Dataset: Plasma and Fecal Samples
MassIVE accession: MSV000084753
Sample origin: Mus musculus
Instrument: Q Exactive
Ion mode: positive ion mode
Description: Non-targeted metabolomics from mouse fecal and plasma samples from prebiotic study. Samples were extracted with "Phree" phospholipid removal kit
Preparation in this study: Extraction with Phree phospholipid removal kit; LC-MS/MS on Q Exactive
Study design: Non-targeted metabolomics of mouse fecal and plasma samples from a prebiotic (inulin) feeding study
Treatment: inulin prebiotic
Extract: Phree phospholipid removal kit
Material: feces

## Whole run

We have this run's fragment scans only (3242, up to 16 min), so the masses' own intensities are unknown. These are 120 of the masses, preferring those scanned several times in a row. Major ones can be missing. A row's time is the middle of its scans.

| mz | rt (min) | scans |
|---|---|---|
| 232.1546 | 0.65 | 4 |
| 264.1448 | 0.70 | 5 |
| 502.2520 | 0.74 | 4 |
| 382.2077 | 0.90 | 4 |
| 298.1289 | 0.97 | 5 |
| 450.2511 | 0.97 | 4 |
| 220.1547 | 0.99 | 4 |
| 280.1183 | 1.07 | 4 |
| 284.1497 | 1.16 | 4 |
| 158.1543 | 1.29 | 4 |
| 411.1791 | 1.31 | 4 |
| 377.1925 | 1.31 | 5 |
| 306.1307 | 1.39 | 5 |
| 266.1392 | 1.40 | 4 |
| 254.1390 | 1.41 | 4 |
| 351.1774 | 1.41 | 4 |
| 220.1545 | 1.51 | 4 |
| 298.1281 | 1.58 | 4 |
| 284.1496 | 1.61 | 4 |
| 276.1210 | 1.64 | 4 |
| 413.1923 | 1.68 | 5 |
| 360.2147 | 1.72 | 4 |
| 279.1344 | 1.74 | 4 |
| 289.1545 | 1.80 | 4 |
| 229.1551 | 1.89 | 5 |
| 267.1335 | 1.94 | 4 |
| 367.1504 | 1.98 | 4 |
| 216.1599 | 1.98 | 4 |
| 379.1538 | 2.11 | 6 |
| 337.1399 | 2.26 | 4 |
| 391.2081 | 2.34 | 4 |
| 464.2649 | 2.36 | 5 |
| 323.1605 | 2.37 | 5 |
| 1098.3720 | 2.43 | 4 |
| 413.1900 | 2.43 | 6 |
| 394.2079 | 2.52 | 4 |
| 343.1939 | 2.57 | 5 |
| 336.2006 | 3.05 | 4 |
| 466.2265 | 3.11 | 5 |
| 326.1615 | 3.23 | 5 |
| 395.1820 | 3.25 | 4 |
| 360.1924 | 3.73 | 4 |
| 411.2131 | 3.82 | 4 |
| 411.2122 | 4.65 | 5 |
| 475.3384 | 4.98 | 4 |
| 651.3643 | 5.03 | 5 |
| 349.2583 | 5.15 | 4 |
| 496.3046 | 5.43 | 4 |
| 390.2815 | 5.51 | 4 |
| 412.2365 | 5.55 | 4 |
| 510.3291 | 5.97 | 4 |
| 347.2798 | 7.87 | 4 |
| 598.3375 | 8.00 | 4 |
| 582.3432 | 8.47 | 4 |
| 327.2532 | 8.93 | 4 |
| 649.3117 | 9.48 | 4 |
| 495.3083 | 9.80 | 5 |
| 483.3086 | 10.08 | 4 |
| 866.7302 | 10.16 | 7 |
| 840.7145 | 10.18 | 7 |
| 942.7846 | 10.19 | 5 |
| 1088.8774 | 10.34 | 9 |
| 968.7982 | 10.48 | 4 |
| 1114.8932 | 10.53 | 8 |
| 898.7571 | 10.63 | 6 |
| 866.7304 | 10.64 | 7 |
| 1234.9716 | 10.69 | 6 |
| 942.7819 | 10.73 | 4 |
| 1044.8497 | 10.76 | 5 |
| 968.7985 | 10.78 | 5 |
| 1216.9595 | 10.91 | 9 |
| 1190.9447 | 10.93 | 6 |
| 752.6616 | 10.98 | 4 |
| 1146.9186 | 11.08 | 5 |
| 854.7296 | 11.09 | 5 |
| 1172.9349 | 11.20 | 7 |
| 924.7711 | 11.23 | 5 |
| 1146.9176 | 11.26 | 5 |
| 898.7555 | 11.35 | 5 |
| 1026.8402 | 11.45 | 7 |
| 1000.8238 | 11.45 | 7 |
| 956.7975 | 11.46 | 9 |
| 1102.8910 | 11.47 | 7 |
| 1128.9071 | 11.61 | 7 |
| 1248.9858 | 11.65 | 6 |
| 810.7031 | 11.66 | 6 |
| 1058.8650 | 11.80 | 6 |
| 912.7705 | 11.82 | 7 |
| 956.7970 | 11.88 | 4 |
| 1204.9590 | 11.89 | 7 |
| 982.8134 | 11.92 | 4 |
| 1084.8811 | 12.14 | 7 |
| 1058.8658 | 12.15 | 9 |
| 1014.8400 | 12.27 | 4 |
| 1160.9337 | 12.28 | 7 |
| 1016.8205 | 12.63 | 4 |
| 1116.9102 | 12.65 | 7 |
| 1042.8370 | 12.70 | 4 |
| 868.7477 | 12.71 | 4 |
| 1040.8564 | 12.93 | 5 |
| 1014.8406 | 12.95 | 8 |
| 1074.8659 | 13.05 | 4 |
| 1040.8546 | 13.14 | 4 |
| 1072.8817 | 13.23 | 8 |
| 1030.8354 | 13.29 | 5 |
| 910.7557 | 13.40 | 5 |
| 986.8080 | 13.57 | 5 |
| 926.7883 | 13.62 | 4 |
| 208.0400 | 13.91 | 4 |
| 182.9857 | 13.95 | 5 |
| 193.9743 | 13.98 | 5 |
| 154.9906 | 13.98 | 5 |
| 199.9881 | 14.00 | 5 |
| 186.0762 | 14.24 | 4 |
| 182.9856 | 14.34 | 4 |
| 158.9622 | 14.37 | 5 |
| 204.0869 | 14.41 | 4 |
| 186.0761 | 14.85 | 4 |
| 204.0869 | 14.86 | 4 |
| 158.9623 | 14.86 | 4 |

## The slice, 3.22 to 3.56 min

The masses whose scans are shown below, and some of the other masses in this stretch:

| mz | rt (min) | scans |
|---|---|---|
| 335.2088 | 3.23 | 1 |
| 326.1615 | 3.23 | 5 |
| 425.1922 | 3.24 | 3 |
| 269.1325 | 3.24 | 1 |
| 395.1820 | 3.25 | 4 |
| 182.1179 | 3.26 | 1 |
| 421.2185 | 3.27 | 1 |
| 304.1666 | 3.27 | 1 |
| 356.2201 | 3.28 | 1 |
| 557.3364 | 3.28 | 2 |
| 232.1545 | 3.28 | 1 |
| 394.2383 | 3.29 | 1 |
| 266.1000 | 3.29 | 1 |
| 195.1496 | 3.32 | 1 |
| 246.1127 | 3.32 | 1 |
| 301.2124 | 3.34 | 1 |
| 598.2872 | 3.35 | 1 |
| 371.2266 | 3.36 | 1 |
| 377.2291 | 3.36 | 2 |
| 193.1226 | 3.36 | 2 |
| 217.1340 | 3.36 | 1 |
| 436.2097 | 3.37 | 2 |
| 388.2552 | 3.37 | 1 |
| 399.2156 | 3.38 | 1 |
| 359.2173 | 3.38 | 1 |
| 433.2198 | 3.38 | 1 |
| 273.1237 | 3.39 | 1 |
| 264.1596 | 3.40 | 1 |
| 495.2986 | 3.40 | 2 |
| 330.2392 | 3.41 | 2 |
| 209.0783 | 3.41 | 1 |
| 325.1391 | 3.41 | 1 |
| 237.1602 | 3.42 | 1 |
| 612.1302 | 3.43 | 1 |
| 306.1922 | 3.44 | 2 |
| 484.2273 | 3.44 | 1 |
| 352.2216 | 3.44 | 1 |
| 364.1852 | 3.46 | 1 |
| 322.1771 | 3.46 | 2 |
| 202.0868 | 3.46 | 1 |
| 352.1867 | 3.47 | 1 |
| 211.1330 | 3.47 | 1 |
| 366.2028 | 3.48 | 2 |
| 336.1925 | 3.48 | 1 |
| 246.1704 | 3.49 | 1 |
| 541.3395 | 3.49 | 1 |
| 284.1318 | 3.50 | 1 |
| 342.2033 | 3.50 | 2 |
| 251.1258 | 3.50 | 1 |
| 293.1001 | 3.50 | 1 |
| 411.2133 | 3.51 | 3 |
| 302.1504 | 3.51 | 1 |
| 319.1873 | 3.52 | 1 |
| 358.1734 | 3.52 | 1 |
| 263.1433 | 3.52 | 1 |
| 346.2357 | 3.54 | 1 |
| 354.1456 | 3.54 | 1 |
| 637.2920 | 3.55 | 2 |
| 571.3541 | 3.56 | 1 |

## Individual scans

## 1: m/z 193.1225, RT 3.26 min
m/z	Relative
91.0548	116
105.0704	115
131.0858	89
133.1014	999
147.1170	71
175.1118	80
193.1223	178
Composition C12H17O2+; not identified further. Possibly formed in the source.
Peak assignments:
  91.0548 = C7H7+
  105.0704 = C8H9+ (loss of C4H8O2)
  131.0858 = C10H11+ (loss of C2H6O2)
  133.1014 = C10H13+ (loss of C2H4O2)
  147.1170 = C11H15+ (loss of CH2O2)
  175.1118 = C12H15O+ (loss of H2O)
  193.1223 = C12H17O2+ precursor

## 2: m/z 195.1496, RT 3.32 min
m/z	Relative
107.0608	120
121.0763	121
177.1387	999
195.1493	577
Composition C11H19N2O+; not identified further. Likely class: Pyridines and derivatives.
Peak assignments:
  107.0608 = C6H7N2+ (loss of C5H12O)
  121.0763 = C7H9N2+ (loss of C4H10O)
  177.1387 = C11H17N2+ (loss of H2O)
  195.1493 = C11H19N2O+ precursor

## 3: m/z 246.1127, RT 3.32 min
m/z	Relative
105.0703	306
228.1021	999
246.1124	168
Composition C14H16NO3+; not identified further.
Peak assignments:
  105.0703 = C8H9+
  228.1021 = C14H14NO2+ (loss of H2O)
  246.1124 = C14H16NO3+ precursor

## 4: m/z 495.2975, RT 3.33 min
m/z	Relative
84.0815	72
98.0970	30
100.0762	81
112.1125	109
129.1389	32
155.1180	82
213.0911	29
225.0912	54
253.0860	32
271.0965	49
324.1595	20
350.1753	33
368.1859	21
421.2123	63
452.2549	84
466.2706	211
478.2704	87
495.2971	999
Likely formula C28H38N4O4 ([M+H]+, ion C28H39N4O4+). Likely class: Macrolactams.
Possible structures for C28H38N4O4 [M+H]+ (probability):
  O=C1CC2NCCCNCCCCN(CCCN1)C(=O)CCc1ccc(O)c(c1)Oc1ccc2cc1 (in silico) 18%
  other 82%
Peak assignments:
  84.0815 = C5H10N+
  98.0970 = C6H12N+
  100.0762 = C5H10NO+
  112.1125 = C7H14N+
  129.1389 = C7H17N2+
  155.1180 = C8H15N2O+
  213.0911 = C14H13O2+
  225.0912 = C15H13O2+
  253.0860 = C16H13O3+
  271.0965 = C16H15O4+
  324.1595 = C20H22NO3+
  350.1753 = C22H24NO3+
  368.1859 = C22H26NO4+
  421.2123 = C25H29N2O4+ (loss of C3H10N2)
  452.2549 = C26H34N3O4+ (loss of C2H5N)
  466.2706 = C27H36N3O4+ (loss of CH3N)
  478.2704 = C28H36N3O4+ (loss of NH3)
  495.2971 = C28H39N4O4+ precursor

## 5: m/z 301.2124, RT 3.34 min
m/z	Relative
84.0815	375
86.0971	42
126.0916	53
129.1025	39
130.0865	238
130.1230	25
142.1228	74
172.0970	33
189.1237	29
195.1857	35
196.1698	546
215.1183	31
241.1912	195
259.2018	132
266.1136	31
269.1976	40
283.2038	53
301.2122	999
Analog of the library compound (CCCNCCCCC(NC(C)=O)C(=O)O); mass difference +70.0419, +C4H6O. (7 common, 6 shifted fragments) So [M+H]+ of C15H28N2O4. The formula is firmer than the structure.
Peak assignments:
  84.0815 = C5H10N+
  86.0971 = C5H12N+
  126.0916 = C7H12NO+
  130.0865 = C6H12NO2+
  172.0970 = C8H14NO3+
  196.1698 = C12H22NO+
  241.1912 = C13H25N2O2+ (loss of C2H4O2)
  259.2018 = C13H27N2O3+ (loss of C2H2O)
  301.2122 = C15H29N2O4+ precursor

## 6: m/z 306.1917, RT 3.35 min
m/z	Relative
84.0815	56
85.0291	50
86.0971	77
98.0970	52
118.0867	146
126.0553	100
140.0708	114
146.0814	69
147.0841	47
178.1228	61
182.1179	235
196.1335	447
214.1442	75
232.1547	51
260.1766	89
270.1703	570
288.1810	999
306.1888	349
Ion formula probably C14H28NO6+. Another ion of the same compound would help confirm this.
Peak assignments:
  84.0815 = C5H10N+
  85.0291 = C4H5O2+
  86.0971 = C5H12N+
  98.0970 = C6H12N+
  118.0867 = C5H12NO2+
  126.0553 = C6H8NO2+
  140.0708 = C7H10NO2+
  146.0814 = C6H12NO3+
  178.1228 = C11H16NO+
  196.1335 = C11H18NO2+
  214.1442 = C11H20NO3+ (loss of C3H8O3)
  232.1547 = C11H22NO4+ (loss of C3H6O2)
  270.1703 = C14H24NO4+ (loss of 2 H2O)
  288.1810 = C14H26NO5+ (loss of H2O)
  306.1888 = C14H28NO6+ precursor

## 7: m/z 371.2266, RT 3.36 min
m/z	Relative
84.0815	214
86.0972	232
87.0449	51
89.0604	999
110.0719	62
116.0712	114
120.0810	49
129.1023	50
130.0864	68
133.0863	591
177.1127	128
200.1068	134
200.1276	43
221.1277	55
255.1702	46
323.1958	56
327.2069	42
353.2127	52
Fragments with one fitting formula: 133.0863 C6H13O3+, 130.0864 C6H12NO2+, 116.0712 C5H10NO2+, 89.0604 C4H9O2+, 87.0449 C4H7O2+, 86.0972 C5H12N+, 84.0815 C5H10N+. Possible markers: 133.0863 (polyethylene glycol unit), 89.0604 (polyethylene glycol unit), 86.0972 (leucine or isoleucine immonium). Formula: undetermined. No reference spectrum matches.

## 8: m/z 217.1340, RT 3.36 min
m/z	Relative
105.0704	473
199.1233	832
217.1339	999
Likely formula C13H16N2O ([M+H]+, ion C13H17N2O+).
Peak assignments:
  105.0704 = C8H9+
  199.1233 = C13H15N2+ (loss of H2O)
  217.1339 = C13H17N2O+ precursor

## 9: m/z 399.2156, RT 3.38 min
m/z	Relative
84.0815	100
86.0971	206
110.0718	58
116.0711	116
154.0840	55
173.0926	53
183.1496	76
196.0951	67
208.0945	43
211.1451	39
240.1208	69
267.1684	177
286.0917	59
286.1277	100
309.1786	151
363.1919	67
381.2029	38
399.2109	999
Fragments with one fitting formula: 173.0926 C7H13N2O3+, 116.0711 C5H10NO2+, 86.0971 C5H12N+, 84.0815 C5H10N+. Possible markers: 86.0971 (leucine or isoleucine immonium), 84.0815 (lysine or pipecolate immonium). Formula: undetermined. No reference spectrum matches.

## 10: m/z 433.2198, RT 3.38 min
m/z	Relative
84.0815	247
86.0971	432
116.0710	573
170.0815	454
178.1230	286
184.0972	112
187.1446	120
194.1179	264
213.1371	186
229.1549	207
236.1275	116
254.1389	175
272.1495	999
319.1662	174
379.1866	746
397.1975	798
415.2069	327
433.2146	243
Fragments with one fitting formula: 170.0815 C8H12NO3+, 116.0710 C5H10NO2+, 86.0971 C5H12N+, 84.0815 C5H10N+. Possible markers: 86.0971 (leucine or isoleucine immonium), 84.0815 (lysine or pipecolate immonium). Ranked ion formulas (unconfirmed): C19H33N2O9+, score 0.36. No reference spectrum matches.

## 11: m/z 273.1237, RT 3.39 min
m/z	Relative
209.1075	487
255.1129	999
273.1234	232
Likely formula C15H16N2O3 ([M+H]+, ion C15H17N2O3+).
Peak assignments:
  209.1075 = C14H13N2+ (loss of CH2O2 + H2O)
  255.1129 = C15H15N2O2+ (loss of H2O)
  273.1234 = C15H17N2O3+ precursor

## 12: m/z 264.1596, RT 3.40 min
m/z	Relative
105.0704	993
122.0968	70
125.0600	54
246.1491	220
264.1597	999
Composition C15H22NO3+; not identified further.
Peak assignments:
  105.0704 = C8H9+
  122.0968 = C8H12N+
  125.0600 = C7H9O2+
  246.1491 = C15H20NO2+ (loss of H2O)
  264.1597 = C15H22NO3+ precursor

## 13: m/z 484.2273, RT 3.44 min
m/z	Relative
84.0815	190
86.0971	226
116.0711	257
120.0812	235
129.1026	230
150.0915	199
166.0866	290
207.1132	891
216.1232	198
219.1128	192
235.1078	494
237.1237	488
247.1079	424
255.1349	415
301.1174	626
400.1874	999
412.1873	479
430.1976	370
Neutral losses: 3 H2O to 430.1976. Fragments with one fitting formula: 150.0915 C9H12NO+, 129.1026 C6H13N2O+, 120.0812 C8H10N+, 116.0711 C5H10NO2+, 86.0971 C5H12N+, 84.0815 C5H10N+. Possible markers: 120.0812 (phenylalanine immonium), 86.0971 (leucine or isoleucine immonium), 84.0815 (lysine or pipecolate immonium). Ranked ion formulas (unconfirmed): C22H34N3O9+, score 0.16. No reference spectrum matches.

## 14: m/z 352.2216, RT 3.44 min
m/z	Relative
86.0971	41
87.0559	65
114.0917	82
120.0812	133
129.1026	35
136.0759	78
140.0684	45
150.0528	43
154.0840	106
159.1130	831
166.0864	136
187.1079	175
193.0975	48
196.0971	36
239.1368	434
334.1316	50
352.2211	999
Likely formula C16H31N3O4 ([M+Na]+, ion C16H31N3NaO4+).
Peak assignments:
  86.0971 = C5H12N+
  87.0559 = C3H7N2O+
  114.0917 = C6H12NO+
  120.0812 = C8H10N+
  129.1026 = C6H13N2O+
  136.0759 = C8H10NO+
  140.0684 = C5H11NNaO2+
  150.0528 = C6H9NNaO2+
  154.0840 = C6H13NNaO2+
  159.1130 = C7H15N2O2+
  166.0864 = C9H12NO2+
  187.1079 = C8H15N2O3+
  193.0975 = C10H13N2O2+
  196.0971 = C10H14NO3+
  239.1368 = C10H20N2NaO3+
  352.2211 = C16H31N3NaO4+ precursor

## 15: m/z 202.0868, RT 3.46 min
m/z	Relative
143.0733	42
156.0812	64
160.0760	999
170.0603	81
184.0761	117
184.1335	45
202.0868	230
Composition C12H12NO2+; not identified further. Likely class: Indoles and derivatives.
Peak assignments:
  156.0812 = C11H10N+ (loss of CH2O2)
  160.0760 = C10H10NO+ (loss of C2H2O)
  170.0603 = C11H8NO+ (loss of CH4O)
  184.0761 = C12H10NO+ (loss of H2O)
  202.0868 = C12H12NO2+ precursor

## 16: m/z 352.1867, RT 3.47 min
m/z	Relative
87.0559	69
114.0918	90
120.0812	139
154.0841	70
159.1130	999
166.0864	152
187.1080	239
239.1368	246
Likely formula C17H25N3O5 ([M+H]+, ion C17H26N3O5+).
Possible structures for C17H25N3O5 [M+H]+ (probability):
  Ser-Val-Phe, CC(C)C(NC(=O)C(N)CO)C(=O)NC(Cc1ccccc1)C(=O)O 24%
  Val-Ser-Phe, CC(C)C(N)C(=O)NC(CO)C(=O)NC(Cc1ccccc1)C(=O)O 4%
  other 72%
Peak assignments:
  87.0559 = C3H7N2O+
  114.0918 = C6H12NO+
  120.0812 = C8H10N+
  159.1130 = C7H15N2O2+
  166.0864 = C9H12NO2+
  187.1080 = C8H15N2O3+

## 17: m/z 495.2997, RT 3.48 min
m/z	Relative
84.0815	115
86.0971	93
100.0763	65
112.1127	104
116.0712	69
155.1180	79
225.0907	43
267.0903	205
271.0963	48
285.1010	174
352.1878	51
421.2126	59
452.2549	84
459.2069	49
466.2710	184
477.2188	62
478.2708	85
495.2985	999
Ion formula probably C28H39N4O4+. A better scan would help confirm this.
Possible structures for C28H38N4O4 [M+H]+ (probability):
  O=C1CC2NCCCNCCCCN(CCCN1)C(=O)CCc1ccc(O)c(c1)Oc1ccc2cc1 (in silico) 11%
  other 89%
Peak assignments:
  84.0815 = C5H10N+
  86.0971 = C5H12N+
  100.0763 = C5H10NO+
  112.1127 = C7H14N+
  116.0712 = C5H10NO2+
  155.1180 = C8H15N2O+
  225.0907 = C15H13O2+
  267.0903 = C16H13NO3+•
  271.0963 = C16H15O4+
  285.1010 = C16H15NO4+•
  421.2126 = C25H29N2O4+ (loss of C3H10N2)
  452.2549 = C26H34N3O4+ (loss of C2H5N)
  466.2710 = C27H36N3O4+ (loss of CH3N)
  478.2708 = C28H36N3O4+ (loss of NH3)
  495.2985 = C28H39N4O4+ precursor

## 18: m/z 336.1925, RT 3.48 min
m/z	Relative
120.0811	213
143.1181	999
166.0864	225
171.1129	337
Likely formula C17H25N3O4 ([M+H]+, ion C17H26N3O4+).
Possible structures for C17H25N3O4 [M+H]+ (probability):
  Gly-Leu-Phe, CC(C)CC(NC(=O)CN)C(=O)NC(Cc1ccccc1)C(=O)O 10%
  Leu-Gly-Phe, CC(C)CC(N)C(=O)NCC(=O)NC(Cc1ccccc1)C(=O)O 5%
  Val-Ala-Phe, CC(NC(=O)C(N)C(C)C)C(=O)NC(Cc1ccccc1)C(=O)O 4%
  other 81%
Peak assignments:
  120.0811 = C8H10N+
  143.1181 = C7H15N2O+
  166.0864 = C9H12NO2+
  171.1129 = C8H15N2O2+

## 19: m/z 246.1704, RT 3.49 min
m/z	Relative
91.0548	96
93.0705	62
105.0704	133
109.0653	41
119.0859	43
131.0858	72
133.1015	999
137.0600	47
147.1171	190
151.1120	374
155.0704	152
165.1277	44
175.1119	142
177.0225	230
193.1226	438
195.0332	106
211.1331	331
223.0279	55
Likely formula C12H20O4 ([M+NH4]+, ion C12H24NO4+).
Possible structures for C12H20O4 [M+NH4]+ (probability):
  11-hydroxy-9,10-dihydrojasmonic acid, CC(O)CCCC1C(=O)CCC1CC(=O)O 19%
  12-hydroxy-9,10-dihydrojasmonic acid, O=C(O)CC1CCC(=O)C1CCCCCO 3%
  other 78%
Peak assignments:
  91.0548 = C7H7+
  93.0705 = C7H9+
  105.0704 = C8H9+
  109.0653 = C7H9O+
  119.0859 = C9H11+
  131.0858 = C10H11+
  133.1015 = C10H13+
  147.1171 = C11H15+
  151.1120 = C10H15O+
  165.1277 = C11H17O+
  175.1119 = C12H15O+
  193.1226 = C12H17O2+ (loss of 2 H2O + NH3)
  211.1331 = C12H19O3+ (loss of H2O + NH3)

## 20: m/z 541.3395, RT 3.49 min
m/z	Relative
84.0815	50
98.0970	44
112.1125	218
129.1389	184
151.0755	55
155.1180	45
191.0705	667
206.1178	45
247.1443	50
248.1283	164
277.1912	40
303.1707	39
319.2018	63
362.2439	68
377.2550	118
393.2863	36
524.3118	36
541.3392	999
Likely formula C30H44N4O5 ([M+H]+, ion C30H45N4O5+).
Peak assignments:
  84.0815 = C5H10N+
  98.0970 = C6H12N+
  112.1125 = C7H14N+
  129.1389 = C7H17N2+
  151.0755 = C9H11O2+
  155.1180 = C8H15N2O+
  191.0705 = C11H11O3+
  206.1178 = C12H16NO2+
  247.1443 = C14H19N2O2+
  248.1283 = C14H18NO3+
  277.1912 = C16H25N2O2+
  303.1707 = C17H23N2O3+
  319.2018 = C18H27N2O3+
  362.2439 = C20H32N3O3+
  377.2550 = C20H33N4O3+
  393.2863 = C21H37N4O3+
  524.3118 = C30H42N3O5+ (loss of NH3)
  541.3392 = C30H45N4O5+ precursor

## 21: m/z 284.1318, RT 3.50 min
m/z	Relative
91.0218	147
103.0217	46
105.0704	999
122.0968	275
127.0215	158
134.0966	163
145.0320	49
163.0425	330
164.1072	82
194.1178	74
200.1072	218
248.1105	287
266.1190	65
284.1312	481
Likely formula C14H21NO3S ([M+H]+, ion C14H22NO3S+).
Peak assignments:
  91.0218 = C3H7OS+
  103.0217 = C4H7OS+
  105.0704 = C8H9+
  122.0968 = C8H12N+
  127.0215 = C6H7OS+
  134.0966 = C9H12N+
  145.0320 = C6H9O2S+
  163.0425 = C6H11O3S+
  164.1072 = C10H14NO+
  194.1178 = C11H16NO2+ (loss of C3H6OS)
  200.1072 = C13H14NO+
  248.1105 = C14H18NOS+ (loss of 2 H2O)
  284.1312 = C14H22NO3S+ precursor

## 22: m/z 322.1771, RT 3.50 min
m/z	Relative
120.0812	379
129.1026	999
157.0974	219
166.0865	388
Likely formula C16H23N3O4 ([M+H]+, ion C16H24N3O4+).
Peak assignments:
  120.0812 = C8H10N+
  129.1026 = C6H13N2O+
  157.0974 = C7H13N2O2+
  166.0865 = C9H12NO2+

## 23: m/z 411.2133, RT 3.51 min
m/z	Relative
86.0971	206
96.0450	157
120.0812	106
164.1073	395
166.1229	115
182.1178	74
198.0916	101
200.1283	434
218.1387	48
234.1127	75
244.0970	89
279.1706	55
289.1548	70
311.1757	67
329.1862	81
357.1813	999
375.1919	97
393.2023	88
Likely formula C20H30N2O7 ([M+H]+, ion C20H31N2O7+). Likely class: Carboxylic acids and derivatives.
Peak assignments:
  86.0971 = C5H12N+
  96.0450 = C5H6NO+
  120.0812 = C8H10N+
  164.1073 = C10H14NO+
  166.1229 = C10H16NO+
  182.1178 = C10H16NO2+
  198.0916 = C13H12NO+
  200.1283 = C10H18NO3+
  218.1387 = C10H20NO4+
  234.1127 = C13H16NO3+
  279.1706 = C15H23N2O3+
  289.1548 = C16H21N2O3+
  311.1757 = C19H23N2O2+
  329.1862 = C19H25N2O3+
  357.1813 = C20H25N2O4+ (loss of 3 H2O)
  375.1919 = C20H27N2O5+ (loss of 2 H2O)
  393.2023 = C20H29N2O6+ (loss of H2O)

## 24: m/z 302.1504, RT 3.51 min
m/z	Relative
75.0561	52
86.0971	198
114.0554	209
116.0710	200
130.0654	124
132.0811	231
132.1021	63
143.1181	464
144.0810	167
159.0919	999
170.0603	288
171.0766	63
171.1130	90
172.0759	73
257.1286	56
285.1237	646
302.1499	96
Formula C16H19N3O3, ion [M+H]+. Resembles trp-pro (NC(Cc1c[nH]c2ccccc12)C(=O)N1CCCC1C(=O)O) but not peak for peak; possibly an isomer.
Peak assignments:
  132.0811 = C9H10N+
  144.0810 = C10H10N+
  159.0919 = C10H11N2+
  170.0603 = C11H8NO+
  257.1286 = C15H17N2O2+ (loss of CH3NO)
  285.1237 = C16H17N2O3+ (loss of NH3)
  302.1499 = C16H20N3O3+ precursor

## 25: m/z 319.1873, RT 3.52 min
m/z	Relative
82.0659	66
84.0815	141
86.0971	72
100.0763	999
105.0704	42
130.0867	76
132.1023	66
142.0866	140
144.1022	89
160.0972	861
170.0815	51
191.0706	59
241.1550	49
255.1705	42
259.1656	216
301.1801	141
Composition C14H27N2O6+; not identified further. Likely class: Carboxylic acids and derivatives.
Peak assignments:
  82.0659 = C5H8N+
  84.0815 = C5H10N+
  86.0971 = C5H12N+
  100.0763 = C5H10NO+
  105.0704 = C8H9+
  130.0867 = C6H12NO2+
  132.1023 = C6H14NO2+
  142.0866 = C7H12NO2+
  144.1022 = C7H14NO2+
  160.0972 = C7H14NO3+
  170.0815 = C8H12NO3+
  191.0706 = C11H11O3+
  241.1550 = C12H21N2O3+ (loss of C2H6O3)
  255.1705 = C13H23N2O3+ (loss of CH2O2 + H2O)
  259.1656 = C12H23N2O4+ (loss of C2H4O2)

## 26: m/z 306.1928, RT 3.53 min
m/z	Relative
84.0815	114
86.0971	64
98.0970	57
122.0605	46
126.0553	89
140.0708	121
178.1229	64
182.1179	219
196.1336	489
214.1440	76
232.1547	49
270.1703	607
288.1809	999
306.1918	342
Ion formula probably C14H28NO6+. Another ion of the same compound would help confirm this.
Peak assignments:
  84.0815 = C5H10N+
  86.0971 = C5H12N+
  98.0970 = C6H12N+
  122.0605 = C7H8NO+
  126.0553 = C6H8NO2+
  140.0708 = C7H10NO2+
  178.1229 = C11H16NO+
  196.1336 = C11H18NO2+
  214.1440 = C11H20NO3+ (loss of C3H8O3)
  232.1547 = C11H22NO4+ (loss of C3H6O2)
  270.1703 = C14H24NO4+ (loss of 2 H2O)
  288.1809 = C14H26NO5+ (loss of H2O)
  306.1918 = C14H28NO6+ precursor

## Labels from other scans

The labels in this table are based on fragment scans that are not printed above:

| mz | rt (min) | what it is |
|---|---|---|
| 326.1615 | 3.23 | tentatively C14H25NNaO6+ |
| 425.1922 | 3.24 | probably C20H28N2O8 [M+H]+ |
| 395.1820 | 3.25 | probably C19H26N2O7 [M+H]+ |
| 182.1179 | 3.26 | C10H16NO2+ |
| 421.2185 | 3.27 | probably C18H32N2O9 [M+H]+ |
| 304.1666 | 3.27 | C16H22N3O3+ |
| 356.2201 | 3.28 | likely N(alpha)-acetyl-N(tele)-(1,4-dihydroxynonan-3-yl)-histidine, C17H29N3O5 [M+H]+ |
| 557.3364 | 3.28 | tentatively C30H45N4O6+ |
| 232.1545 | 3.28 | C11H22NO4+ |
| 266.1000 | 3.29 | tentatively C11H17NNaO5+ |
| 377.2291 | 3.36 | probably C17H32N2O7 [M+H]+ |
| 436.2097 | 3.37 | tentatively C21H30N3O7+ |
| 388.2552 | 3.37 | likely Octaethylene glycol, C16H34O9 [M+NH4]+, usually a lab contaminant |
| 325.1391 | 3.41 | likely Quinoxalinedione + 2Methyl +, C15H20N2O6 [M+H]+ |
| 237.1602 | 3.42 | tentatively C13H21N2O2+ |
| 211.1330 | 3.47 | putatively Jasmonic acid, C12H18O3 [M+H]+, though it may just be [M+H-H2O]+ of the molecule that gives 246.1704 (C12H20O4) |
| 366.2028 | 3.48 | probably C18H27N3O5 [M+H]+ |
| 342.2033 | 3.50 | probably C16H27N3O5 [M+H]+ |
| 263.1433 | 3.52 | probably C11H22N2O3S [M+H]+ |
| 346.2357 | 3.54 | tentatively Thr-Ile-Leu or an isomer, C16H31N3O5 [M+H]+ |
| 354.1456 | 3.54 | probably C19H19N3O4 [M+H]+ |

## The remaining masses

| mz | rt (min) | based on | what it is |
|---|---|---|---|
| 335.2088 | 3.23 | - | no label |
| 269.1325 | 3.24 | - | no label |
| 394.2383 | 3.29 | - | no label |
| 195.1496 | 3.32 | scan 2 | C11H19N2O+ |
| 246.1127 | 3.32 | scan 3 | C14H16NO3+ |
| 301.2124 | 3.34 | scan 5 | probably C15H28N2O4 [M+H]+ |
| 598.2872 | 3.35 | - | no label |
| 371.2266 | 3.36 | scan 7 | no label |
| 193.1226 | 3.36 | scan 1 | C12H17O2+ |
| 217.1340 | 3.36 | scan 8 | probably C13H16N2O [M+H]+ |
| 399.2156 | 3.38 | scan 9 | no label |
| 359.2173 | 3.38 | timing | probably [M+H-H2O]+ of the molecule that gives 377.2291 (C17H32N2O7) |
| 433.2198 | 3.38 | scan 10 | no label |
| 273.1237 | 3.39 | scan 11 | probably C15H16N2O3 [M+H]+ |
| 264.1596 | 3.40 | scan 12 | C15H22NO3+ |
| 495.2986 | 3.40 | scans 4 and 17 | probably C28H38N4O4 [M+H]+ |
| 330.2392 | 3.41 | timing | probably [M+H]+ of the molecule that gives 352.2216 (C16H31N3O4) |
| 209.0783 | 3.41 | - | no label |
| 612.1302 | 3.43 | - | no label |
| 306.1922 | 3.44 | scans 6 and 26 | tentatively C14H28NO6+ |
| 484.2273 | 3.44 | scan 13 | no label |
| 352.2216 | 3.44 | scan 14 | probably C16H31N3O4 [M+Na]+ |
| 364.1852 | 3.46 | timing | probably [M+Na]+ of the molecule that gives 342.2033 (C16H27N3O5) |
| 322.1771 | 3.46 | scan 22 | probably C16H23N3O4 [M+H]+ |
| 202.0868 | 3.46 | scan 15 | C12H12NO2+ |
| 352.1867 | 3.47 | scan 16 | probably C17H25N3O5 [M+H]+ |
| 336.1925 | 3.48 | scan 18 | probably C17H25N3O4 [M+H]+ |
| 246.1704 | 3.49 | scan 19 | probably C12H20O4 [M+NH4]+ |
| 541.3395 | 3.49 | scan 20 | probably C30H44N4O5 [M+H]+ |
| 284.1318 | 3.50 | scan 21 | probably C14H21NO3S [M+H]+ |
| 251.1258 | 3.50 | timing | probably [M+Na]+ of the molecule that gives 246.1704 (C12H20O4) |
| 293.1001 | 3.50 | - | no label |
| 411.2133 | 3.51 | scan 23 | probably C20H30N2O7 [M+H]+ |
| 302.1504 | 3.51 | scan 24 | tentatively trp-pro or an isomer, C16H19N3O3 [M+H]+ |
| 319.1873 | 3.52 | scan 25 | C14H27N2O6+ |
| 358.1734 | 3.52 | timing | probably [M+Na]+ of the molecule that gives 336.1925 (C17H25N3O4) |
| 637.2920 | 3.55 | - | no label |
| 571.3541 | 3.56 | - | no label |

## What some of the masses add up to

- At 3.36 min, 2 masses probably come from one molecule, C17H32N2O7: 377.2291 [M+H]+ and 359.2173 [M+H-H2O]+.
- At 3.44 min, 2 masses probably come from one molecule, C16H31N3O4: 352.2216 [M+Na]+ and 330.2392 [M+H]+.
- At 3.48 min, 2 masses probably come from one molecule, C17H25N3O4: 336.1925 [M+H]+ and 358.1734 [M+Na]+.
- At 3.49 min, 2 masses probably come from one molecule, C12H20O4: 246.1704 [M+NH4]+ and 251.1258 [M+Na]+.
- At 3.50 min, 2 masses probably come from one molecule, C16H27N3O5: 342.2033 [M+H]+ and 364.1852 [M+Na]+.